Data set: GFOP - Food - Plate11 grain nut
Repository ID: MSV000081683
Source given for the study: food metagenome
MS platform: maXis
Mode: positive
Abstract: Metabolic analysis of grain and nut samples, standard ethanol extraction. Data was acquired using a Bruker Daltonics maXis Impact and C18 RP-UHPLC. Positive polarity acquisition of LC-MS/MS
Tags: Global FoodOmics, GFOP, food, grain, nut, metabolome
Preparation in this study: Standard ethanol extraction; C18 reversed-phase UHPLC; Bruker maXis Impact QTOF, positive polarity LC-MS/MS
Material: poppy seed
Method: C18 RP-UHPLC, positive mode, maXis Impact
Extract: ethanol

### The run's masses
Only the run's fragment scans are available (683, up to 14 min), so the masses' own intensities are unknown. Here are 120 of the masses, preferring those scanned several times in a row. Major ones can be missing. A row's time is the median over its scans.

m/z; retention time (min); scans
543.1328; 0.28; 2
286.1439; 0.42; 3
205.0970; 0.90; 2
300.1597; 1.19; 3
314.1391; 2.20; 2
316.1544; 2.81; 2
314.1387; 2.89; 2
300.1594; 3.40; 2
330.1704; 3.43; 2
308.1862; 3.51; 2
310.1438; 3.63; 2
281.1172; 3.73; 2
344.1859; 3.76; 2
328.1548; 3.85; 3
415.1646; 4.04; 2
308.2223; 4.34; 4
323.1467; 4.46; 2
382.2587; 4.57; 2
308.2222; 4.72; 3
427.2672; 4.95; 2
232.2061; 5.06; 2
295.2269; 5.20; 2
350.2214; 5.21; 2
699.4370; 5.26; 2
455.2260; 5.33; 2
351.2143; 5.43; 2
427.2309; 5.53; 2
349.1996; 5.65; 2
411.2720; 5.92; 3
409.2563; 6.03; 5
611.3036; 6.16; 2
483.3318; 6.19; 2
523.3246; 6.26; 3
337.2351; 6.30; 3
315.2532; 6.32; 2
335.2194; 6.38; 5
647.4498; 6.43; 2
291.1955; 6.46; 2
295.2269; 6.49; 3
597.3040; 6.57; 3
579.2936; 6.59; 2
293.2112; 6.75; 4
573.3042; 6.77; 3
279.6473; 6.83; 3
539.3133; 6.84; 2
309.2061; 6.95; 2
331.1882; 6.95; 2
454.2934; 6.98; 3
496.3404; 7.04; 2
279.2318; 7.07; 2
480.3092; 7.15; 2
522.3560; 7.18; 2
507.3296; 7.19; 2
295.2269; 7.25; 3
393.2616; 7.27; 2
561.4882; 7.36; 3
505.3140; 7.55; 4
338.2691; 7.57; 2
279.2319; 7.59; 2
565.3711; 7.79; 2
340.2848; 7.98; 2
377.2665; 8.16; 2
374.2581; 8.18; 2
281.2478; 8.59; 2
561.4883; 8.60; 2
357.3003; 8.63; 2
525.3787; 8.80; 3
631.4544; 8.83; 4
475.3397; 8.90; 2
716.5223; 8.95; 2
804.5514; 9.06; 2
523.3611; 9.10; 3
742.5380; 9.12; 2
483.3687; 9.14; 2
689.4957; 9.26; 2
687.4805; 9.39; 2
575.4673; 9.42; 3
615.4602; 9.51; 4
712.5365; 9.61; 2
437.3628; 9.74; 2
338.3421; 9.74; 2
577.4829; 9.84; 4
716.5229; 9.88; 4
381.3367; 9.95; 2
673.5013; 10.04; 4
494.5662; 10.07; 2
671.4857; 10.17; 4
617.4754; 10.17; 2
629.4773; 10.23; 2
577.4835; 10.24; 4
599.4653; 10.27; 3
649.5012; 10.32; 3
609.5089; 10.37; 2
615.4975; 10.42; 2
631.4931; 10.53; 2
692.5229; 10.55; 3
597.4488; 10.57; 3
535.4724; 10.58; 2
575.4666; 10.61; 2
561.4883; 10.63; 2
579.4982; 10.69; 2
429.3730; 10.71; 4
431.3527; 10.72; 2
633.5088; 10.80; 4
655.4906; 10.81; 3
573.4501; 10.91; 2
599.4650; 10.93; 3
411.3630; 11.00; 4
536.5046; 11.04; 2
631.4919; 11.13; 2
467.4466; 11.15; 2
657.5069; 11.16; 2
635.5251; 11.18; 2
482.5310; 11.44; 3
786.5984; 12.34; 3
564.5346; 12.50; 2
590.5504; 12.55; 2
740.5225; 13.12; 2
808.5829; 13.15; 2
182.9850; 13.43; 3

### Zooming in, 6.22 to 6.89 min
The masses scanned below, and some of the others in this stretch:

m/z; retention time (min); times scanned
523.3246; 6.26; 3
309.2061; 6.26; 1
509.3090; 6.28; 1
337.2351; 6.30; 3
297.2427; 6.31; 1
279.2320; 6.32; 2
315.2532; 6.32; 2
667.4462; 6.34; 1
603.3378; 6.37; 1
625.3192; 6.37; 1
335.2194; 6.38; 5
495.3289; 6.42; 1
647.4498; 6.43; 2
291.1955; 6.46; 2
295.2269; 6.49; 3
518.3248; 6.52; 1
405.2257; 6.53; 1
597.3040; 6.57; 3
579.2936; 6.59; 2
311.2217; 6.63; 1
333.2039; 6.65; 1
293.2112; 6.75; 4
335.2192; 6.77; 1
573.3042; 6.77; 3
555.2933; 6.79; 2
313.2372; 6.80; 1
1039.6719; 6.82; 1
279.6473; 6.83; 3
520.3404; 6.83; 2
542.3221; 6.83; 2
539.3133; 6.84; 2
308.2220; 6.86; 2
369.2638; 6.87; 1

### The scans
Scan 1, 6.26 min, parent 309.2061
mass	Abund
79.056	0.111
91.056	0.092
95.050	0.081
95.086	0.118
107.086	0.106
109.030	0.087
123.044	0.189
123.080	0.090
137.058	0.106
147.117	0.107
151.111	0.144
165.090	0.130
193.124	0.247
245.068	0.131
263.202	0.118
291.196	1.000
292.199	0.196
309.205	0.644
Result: Losses from the precursor: H2O to 291.196, CH2O2 to 263.202. Tentative formulas, best first: C18H29O4+ 0.89. The first would be C18H28O4 as [M+H]+. Assuming C18H29O4+: peaks explained: 291.196 C18H27O3+, 263.202 C17H27O2+, 193.124 C12H17O2+, 147.117 C11H15+, 123.080 C8H11O+, 123.044 C7H7O2+, 109.030 C6H5O2+, 107.086 C8H11+, 95.086 C7H11+, 95.050 C6H7O+.

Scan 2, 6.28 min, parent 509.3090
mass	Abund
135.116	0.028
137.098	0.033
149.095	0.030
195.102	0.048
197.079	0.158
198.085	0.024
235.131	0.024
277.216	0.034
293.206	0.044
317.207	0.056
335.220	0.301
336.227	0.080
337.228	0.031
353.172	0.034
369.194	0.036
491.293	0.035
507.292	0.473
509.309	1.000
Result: Best ion formula, uncertain: C26H46NaO8+. Confidence 0.67.
Peak formulas, by exact mass:
  149.095 C8H14NaO+
  195.102 C11H15O3+
  197.079 C8H14NaO4+
  235.131 C12H20NaO3+
  335.220 C18H32NaO4+ (C8H14O4 lost)
  509.309 precursor

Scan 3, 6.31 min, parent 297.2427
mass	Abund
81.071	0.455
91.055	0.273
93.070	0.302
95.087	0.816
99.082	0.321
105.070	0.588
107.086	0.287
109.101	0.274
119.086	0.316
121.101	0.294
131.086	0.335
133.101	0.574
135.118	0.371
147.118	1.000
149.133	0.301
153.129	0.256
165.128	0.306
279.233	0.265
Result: Likely formula C18H32O3 ([M+H]+, ion C18H33O3+). Confidence 0.79.
Peak formulas, by exact mass:
  91.055 C7H7+
  93.070 C7H9+
  95.087 C7H11+
  105.070 C8H9+
  107.086 C8H11+ (C10H22O3 lost)
  109.101 C8H13+ (C10H20O3 lost)
  119.086 C9H11+
  121.101 C9H13+ (C9H20O3 lost)
  131.086 C10H11+
  133.101 C10H13+
  135.118 C10H15+ (C8H18O3 lost)
  147.118 C11H15+
  149.133 C11H17+ (C7H16O3 lost)
  165.128 C11H17O+ (C7H16O2 lost)
  279.233 C18H31O2+ (H2O lost)

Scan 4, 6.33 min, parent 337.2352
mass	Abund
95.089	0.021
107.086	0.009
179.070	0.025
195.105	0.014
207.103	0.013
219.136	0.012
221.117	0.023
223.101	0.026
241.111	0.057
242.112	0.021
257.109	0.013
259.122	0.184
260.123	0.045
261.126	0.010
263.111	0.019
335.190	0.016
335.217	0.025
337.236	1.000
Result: Composition C18H34NaO4+; not identified further. This ion alone may not settle the call.

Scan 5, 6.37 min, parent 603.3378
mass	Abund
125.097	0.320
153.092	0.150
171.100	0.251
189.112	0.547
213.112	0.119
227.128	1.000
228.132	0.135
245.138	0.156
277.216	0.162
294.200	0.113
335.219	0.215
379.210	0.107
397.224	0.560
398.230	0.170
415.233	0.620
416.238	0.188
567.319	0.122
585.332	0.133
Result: Best ion formula, uncertain: C30H51O12+.
Peak formulas, by exact mass:
  125.097 C8H13O+
  153.092 C9H13O2+
  189.112 C9H17O4+
  213.112 C11H17O4+
  227.128 C12H19O4+
  397.224 C21H33O7+
  398.230 C21H34O7+•
  415.233 C21H35O8+ (C9H16O4 lost)
  567.319 C30H47O10+ (2 H2O lost)

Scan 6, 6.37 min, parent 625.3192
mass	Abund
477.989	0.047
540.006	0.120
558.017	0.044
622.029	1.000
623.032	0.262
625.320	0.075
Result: Composition C30H50NaO12+; not identified further. This ion alone may not settle the call. Much of the strong signal is not assigned to this ion.

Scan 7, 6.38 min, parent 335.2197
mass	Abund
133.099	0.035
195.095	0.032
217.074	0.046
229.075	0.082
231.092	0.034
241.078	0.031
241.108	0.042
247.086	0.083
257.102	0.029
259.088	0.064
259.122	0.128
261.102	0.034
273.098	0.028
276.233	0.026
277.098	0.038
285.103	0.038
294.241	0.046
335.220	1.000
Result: Best ion formula, uncertain: C18H32NaO4+. A better scan would help confirm this.

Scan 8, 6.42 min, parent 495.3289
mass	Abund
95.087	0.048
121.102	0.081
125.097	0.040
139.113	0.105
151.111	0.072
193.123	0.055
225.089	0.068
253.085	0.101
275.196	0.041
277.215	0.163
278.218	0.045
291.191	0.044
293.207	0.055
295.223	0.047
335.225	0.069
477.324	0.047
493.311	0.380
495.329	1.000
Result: Unknown.

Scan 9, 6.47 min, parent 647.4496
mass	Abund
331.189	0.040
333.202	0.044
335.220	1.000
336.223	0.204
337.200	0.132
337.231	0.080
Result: Best ion formula, uncertain: C36H64NaO8+. Confidence 0.80.
Peak formulas, by exact mass:
  331.189 C18H28NaO4+
  335.220 C18H32NaO4+
  337.200 C17H30NaO5+

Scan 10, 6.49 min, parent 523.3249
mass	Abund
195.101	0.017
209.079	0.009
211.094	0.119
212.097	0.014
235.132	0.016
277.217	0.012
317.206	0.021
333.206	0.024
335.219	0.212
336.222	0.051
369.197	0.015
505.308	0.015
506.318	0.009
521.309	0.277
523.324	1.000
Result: Likely formula C27H48O8 ([M+Na]+, ion C27H48NaO8+).

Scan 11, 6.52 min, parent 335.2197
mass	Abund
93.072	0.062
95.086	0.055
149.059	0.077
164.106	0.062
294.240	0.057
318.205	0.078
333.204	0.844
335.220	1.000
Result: Likely formula C18H32O4 ([M+Na]+, ion C18H32NaO4+).

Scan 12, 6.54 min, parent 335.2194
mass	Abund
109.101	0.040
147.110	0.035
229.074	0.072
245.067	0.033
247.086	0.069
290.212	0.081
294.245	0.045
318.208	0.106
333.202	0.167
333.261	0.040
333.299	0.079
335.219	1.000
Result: Best ion formula, uncertain: C18H32NaO4+. A better scan would help confirm this.

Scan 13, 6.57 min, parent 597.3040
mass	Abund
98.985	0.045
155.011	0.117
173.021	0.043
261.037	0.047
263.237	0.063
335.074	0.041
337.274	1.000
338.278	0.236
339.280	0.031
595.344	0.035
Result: A weak lead: LPI 18:2, C27H49O12P, [M+H]+. Confidence 0.67.
Peak formulas, by exact mass:
  98.985 H4O4P+
  155.011 C3H8O5P+
  173.021 C3H10O6P+
  261.037 C6H14O9P+
  263.237 C18H31O+
  335.074 C9H20O11P+
  337.274 C21H37O3+

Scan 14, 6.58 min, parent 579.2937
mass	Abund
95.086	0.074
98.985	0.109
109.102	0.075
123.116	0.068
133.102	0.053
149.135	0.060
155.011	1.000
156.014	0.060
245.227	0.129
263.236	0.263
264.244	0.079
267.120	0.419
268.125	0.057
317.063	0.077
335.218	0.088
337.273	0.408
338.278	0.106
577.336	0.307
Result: Best ion formula, uncertain: C27H48O11P+. A better scan would help confirm this.

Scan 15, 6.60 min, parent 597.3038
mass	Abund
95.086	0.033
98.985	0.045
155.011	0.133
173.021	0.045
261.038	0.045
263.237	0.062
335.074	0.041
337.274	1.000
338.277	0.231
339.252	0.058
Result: A weak lead: LPI 18:2, C27H49O12P, [M+H]+. Confidence 0.67.
Peak formulas, by exact mass:
  98.985 H4O4P+
  155.011 C3H8O5P+
  173.021 C3H10O6P+
  261.038 C6H14O9P+
  263.237 C18H31O+
  335.074 C9H20O11P+
  337.274 C21H37O3+

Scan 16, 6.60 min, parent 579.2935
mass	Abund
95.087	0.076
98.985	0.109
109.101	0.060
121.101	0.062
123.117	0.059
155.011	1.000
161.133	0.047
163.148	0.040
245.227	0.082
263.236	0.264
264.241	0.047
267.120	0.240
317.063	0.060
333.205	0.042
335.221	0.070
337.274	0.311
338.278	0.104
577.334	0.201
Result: Best ion formula, uncertain: C27H48O11P+. Confidence 0.80.
Peak formulas, by exact mass:
  98.985 H4O4P+
  109.101 C8H13+
  121.101 C9H13+
  123.117 C9H15+
  155.011 C3H8O5P+
  161.133 C12H17+
  163.148 C12H19+
  245.227 C18H29+
  337.274 C21H37O3+

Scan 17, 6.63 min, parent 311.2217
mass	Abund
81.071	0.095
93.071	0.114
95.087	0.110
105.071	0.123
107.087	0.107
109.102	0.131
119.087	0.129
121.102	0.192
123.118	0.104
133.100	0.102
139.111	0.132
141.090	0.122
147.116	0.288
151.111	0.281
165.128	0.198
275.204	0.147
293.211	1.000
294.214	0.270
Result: Likely formula C18H30O4 ([M+H]+, ion C18H31O4+).

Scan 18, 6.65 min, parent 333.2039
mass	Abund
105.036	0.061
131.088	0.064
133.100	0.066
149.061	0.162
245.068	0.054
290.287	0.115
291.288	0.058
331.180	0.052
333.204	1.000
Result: Appears at about the same time as scan 17, and together they fit one molecule, C18H30O4, as [M+H]+ there and [M+Na]+ here. That would make the ion C18H30NaO4+.

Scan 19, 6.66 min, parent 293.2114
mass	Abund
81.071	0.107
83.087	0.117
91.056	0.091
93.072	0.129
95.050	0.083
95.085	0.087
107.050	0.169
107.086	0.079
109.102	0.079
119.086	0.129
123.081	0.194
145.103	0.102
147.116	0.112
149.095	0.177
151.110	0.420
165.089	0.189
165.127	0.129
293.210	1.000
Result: Likely formula C18H28O3 ([M+H]+, ion C18H29O3+).

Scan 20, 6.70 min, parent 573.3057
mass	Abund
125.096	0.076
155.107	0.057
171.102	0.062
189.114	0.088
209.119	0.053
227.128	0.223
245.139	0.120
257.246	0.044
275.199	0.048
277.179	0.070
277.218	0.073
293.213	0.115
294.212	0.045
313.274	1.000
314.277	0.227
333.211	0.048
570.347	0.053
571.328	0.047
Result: A weak lead: LPI 16:0, C25H49O12P, [M+H]+. A better scan would help confirm this. Confidence 0.66.
Peak formulas, by exact mass:
  125.096 C8H13O+
  155.107 C9H15O2+
  171.102 C9H15O3+
  209.119 C12H17O3+
  227.128 C12H19O4+
  245.139 C12H21O5+
  293.213 C18H29O3+
  313.274 C19H37O3+

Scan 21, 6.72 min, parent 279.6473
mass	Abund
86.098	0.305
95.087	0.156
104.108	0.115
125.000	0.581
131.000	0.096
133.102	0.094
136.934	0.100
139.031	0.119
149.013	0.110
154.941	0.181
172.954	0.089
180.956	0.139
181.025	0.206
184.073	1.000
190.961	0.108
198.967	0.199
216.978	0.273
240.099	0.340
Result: Unassigned.

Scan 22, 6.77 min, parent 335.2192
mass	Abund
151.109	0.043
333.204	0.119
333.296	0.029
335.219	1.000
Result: Likely formula C18H32O4 ([M+Na]+, ion C18H32NaO4+).

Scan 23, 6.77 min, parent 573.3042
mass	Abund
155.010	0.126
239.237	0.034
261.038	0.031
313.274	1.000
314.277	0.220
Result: Likely the lipid LPI 16:0 (C25H49O12P, [M+H]+). Confidence 0.90.
Peak formulas, by exact mass:
  155.010 C3H8O5P+
  313.274 C19H37O3+

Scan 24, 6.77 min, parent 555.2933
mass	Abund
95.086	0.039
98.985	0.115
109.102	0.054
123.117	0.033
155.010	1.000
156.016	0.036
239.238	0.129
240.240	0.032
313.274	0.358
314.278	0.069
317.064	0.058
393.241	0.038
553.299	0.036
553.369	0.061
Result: Likely the lipid LPI 16:0 (C25H49O12P, [M+H-H2O]+). Confidence 0.81.
Peak formulas, by exact mass:
  98.985 H4O4P+
  109.102 C8H13+
  155.010 C3H8O5P+
  239.238 C16H31O+
  313.274 C19H37O3+
  317.064 C9H18O10P+

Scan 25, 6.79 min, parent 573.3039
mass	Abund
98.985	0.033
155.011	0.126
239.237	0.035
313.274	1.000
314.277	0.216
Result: Likely the lipid LPI 16:0 (C25H49O12P, [M+H]+). Confidence 0.90.
Peak formulas, by exact mass:
  155.011 C3H8O5P+
  313.274 C19H37O3+

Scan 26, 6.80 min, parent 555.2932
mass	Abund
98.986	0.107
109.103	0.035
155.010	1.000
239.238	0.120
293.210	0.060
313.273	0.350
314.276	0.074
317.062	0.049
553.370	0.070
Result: A weak lead: LPI 16:0, C25H49O12P, [M+H-H2O]+. A better scan would help confirm this. Confidence 0.69.
Peak formulas, by exact mass:
  155.010 C3H8O5P+
  239.238 C16H31O+

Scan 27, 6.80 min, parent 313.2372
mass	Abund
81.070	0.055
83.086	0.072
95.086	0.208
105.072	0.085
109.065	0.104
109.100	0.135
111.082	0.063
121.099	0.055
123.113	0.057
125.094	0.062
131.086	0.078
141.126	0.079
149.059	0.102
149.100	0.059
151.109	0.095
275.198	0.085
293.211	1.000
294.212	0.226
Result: Elutes with scan 22, and together they fit one molecule, C18H32O4, as [M+Na]+ there and [M+H]+ here. That would make the ion C18H33O4+.

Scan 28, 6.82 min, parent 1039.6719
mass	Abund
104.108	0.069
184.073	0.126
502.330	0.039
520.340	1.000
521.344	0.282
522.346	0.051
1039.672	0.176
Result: Best ion formula, uncertain: C52H101N2O14P2+. Much of the strong signal is not assigned to this ion.

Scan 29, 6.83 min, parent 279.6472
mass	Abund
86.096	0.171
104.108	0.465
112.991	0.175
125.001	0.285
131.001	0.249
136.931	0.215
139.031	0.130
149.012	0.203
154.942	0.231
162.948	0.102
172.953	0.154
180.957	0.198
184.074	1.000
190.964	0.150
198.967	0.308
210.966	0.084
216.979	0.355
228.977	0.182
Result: No confident match or formula.

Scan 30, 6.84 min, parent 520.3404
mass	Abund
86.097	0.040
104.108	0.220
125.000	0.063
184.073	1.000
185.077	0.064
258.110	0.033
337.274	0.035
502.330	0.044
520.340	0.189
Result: LPC 18:2, C26H50NO7P, [M+H]+; lysophosphatidylcholine by its class-specific fragments.
Peak formulas, by exact mass:
  104.108 C5H14NO+
  125.000 C2H6O4P+
  184.073 C5H15NO4P+
  502.330 C26H49NO6P+ (H2O lost)
  520.340 precursor

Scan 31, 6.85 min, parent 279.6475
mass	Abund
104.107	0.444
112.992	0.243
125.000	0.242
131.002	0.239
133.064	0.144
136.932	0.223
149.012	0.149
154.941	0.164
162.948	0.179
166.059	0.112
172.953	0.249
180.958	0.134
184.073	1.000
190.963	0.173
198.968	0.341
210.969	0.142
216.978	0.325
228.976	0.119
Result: Not annotated.

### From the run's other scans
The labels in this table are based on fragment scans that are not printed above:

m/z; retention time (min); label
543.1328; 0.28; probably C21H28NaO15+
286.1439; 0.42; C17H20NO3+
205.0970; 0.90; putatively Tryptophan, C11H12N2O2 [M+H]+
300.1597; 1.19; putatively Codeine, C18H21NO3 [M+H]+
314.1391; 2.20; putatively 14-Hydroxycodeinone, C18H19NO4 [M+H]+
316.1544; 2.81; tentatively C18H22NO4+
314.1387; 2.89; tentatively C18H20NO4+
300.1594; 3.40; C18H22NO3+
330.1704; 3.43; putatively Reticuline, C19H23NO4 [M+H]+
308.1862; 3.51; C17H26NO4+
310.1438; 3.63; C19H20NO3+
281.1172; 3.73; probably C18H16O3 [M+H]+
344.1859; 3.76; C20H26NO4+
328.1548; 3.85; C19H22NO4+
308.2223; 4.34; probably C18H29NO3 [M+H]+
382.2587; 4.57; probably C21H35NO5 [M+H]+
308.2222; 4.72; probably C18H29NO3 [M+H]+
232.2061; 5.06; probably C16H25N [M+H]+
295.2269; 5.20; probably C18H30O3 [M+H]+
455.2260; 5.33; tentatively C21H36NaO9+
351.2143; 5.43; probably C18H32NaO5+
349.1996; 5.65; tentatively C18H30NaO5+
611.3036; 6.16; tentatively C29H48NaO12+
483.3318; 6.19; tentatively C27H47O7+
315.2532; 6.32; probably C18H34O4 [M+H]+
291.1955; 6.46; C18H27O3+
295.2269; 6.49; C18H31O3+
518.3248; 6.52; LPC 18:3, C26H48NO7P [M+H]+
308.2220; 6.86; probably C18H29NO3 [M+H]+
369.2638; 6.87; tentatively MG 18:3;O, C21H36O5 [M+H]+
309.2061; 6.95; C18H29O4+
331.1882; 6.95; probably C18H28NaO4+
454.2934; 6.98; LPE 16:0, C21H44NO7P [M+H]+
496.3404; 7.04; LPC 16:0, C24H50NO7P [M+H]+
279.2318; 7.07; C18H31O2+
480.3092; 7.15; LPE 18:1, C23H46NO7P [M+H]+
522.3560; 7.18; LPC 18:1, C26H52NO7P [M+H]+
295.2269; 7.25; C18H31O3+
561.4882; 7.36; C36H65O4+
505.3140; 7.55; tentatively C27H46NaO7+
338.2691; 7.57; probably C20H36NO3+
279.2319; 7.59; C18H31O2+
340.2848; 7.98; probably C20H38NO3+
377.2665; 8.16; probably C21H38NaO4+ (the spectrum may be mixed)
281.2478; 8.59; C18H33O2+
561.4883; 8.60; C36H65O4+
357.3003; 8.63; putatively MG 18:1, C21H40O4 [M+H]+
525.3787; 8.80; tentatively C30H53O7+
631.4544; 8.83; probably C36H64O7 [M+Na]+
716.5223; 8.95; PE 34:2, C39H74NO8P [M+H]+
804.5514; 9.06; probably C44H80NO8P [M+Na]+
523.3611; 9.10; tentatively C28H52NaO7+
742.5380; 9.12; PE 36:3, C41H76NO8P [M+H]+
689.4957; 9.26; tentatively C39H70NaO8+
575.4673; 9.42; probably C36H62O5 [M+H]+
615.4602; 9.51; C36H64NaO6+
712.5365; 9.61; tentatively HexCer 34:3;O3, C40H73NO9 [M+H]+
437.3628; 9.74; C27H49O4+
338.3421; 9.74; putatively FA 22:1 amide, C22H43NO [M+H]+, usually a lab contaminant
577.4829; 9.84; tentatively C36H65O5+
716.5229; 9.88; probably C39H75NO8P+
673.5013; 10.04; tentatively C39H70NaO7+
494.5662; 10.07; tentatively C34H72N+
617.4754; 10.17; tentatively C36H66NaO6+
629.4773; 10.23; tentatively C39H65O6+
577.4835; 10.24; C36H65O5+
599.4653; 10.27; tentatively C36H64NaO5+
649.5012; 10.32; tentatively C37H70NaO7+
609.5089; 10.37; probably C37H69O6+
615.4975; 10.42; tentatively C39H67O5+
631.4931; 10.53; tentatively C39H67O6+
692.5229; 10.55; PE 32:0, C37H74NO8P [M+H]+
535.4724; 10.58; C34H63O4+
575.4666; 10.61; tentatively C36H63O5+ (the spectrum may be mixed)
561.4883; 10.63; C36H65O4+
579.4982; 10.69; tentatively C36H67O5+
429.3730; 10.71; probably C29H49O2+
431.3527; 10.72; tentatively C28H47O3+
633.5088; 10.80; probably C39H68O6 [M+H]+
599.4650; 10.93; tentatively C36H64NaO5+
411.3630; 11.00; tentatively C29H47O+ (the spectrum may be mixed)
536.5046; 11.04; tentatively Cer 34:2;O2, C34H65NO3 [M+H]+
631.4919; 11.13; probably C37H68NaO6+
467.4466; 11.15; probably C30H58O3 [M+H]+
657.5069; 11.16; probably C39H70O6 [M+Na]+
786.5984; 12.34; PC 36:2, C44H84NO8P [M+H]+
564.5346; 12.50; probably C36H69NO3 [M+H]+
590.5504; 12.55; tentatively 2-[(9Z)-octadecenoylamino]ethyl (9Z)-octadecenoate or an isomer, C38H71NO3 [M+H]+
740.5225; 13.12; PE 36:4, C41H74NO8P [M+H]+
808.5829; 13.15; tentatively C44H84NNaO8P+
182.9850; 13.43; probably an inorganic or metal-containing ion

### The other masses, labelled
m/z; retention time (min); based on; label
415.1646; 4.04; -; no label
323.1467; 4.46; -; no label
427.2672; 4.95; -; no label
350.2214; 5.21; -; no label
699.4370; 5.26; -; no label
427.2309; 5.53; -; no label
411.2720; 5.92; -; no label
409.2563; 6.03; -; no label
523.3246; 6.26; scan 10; probably C27H48O8 [M+Na]+
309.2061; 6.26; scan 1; no label
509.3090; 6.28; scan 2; tentatively C26H46NaO8+
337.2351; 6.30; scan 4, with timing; probably [M+Na]+ of the molecule that gives 315.2532 (C18H34O4)
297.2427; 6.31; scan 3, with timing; probably [M+H-H2O]+ of the molecule that gives 315.2532 (C18H34O4)
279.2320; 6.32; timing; probably [M+H-2H2O]+ of the molecule that gives 315.2532 (C18H34O4)
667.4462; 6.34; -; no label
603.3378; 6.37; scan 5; tentatively C30H51O12+
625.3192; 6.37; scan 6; probably C30H50NaO12+ (the spectrum may be mixed)
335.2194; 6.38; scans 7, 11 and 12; probably C18H32O4 [M+Na]+
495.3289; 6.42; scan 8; no label
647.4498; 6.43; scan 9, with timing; probably [2M+Na]+ of the molecule that gives 335.2194 (C18H32O4)
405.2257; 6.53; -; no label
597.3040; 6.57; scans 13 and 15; tentatively LPI 18:2, C27H49O12P [M+H]+
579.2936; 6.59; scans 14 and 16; tentatively C27H48O11P+
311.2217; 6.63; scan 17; probably C18H30O4 [M+H]+
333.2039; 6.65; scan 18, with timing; probably [M+Na]+ of the molecule that gives 311.2217 (C18H30O4)
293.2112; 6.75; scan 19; probably C18H28O3 [M+H]+
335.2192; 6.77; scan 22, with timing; probably [M+Na]+ of the molecule that gives 313.2372 (C18H32O4)
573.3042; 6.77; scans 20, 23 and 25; likely LPI 16:0, C25H49O12P [M+H]+
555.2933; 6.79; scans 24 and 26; likely LPI 16:0, C25H49O12P [M+H-H2O]+
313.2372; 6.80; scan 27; probably C18H32O4 [M+H]+
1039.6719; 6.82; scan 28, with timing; probably [2M+H]+ of the molecule that gives 520.3404 (LPC 18:2)
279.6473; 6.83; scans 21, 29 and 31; no label
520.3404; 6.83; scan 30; LPC 18:2, C26H50NO7P [M+H]+
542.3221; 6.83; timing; probably [M+Na]+ of the molecule that gives 520.3404 (LPC 18:2)
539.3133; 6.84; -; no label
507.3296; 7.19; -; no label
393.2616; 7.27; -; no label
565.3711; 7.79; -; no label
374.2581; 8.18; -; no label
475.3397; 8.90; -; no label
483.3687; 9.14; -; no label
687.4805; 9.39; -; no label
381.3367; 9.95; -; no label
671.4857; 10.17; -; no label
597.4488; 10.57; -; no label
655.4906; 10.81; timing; probably [M+Na]+ of the molecule that gives 633.5088 (C39H68O6)
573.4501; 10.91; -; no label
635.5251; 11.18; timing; probably [M+H]+ of the molecule that gives 657.5069 (C39H70O6)
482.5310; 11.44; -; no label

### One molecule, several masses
- At 6.32 min, 4 masses probably come from one molecule, C18H34O4: 315.2532 [M+H]+, 337.2351 [M+Na]+, 297.2427 [M+H-H2O]+ and 279.2320 [M+H-2H2O]+.
- At 6.38 min, 2 masses probably come from one molecule, C18H32O4: 335.2194 [M+Na]+ and 647.4498 [2M+Na]+.
- At 6.63 min, 2 masses probably come from one molecule, C18H30O4: 311.2217 [M+H]+ and 333.2039 [M+Na]+.
- At 6.80 min, 2 masses probably come from one molecule, C18H32O4: 313.2372 [M+H]+ and 335.2192 [M+Na]+.
- At 6.83 min, 3 masses probably come from one molecule, LPC 18:2 (C26H50NO7P): 520.3404 [M+H]+, 542.3221 [M+Na]+ and 1039.6719 [2M+H]+.
- At 10.80 min, 2 masses probably come from one molecule, C39H68O6: 633.5088 [M+H]+ and 655.4906 [M+Na]+.
- At 11.16 min, 2 masses probably come from one molecule, C39H70O6: 657.5069 [M+Na]+ and 635.5251 [M+H]+.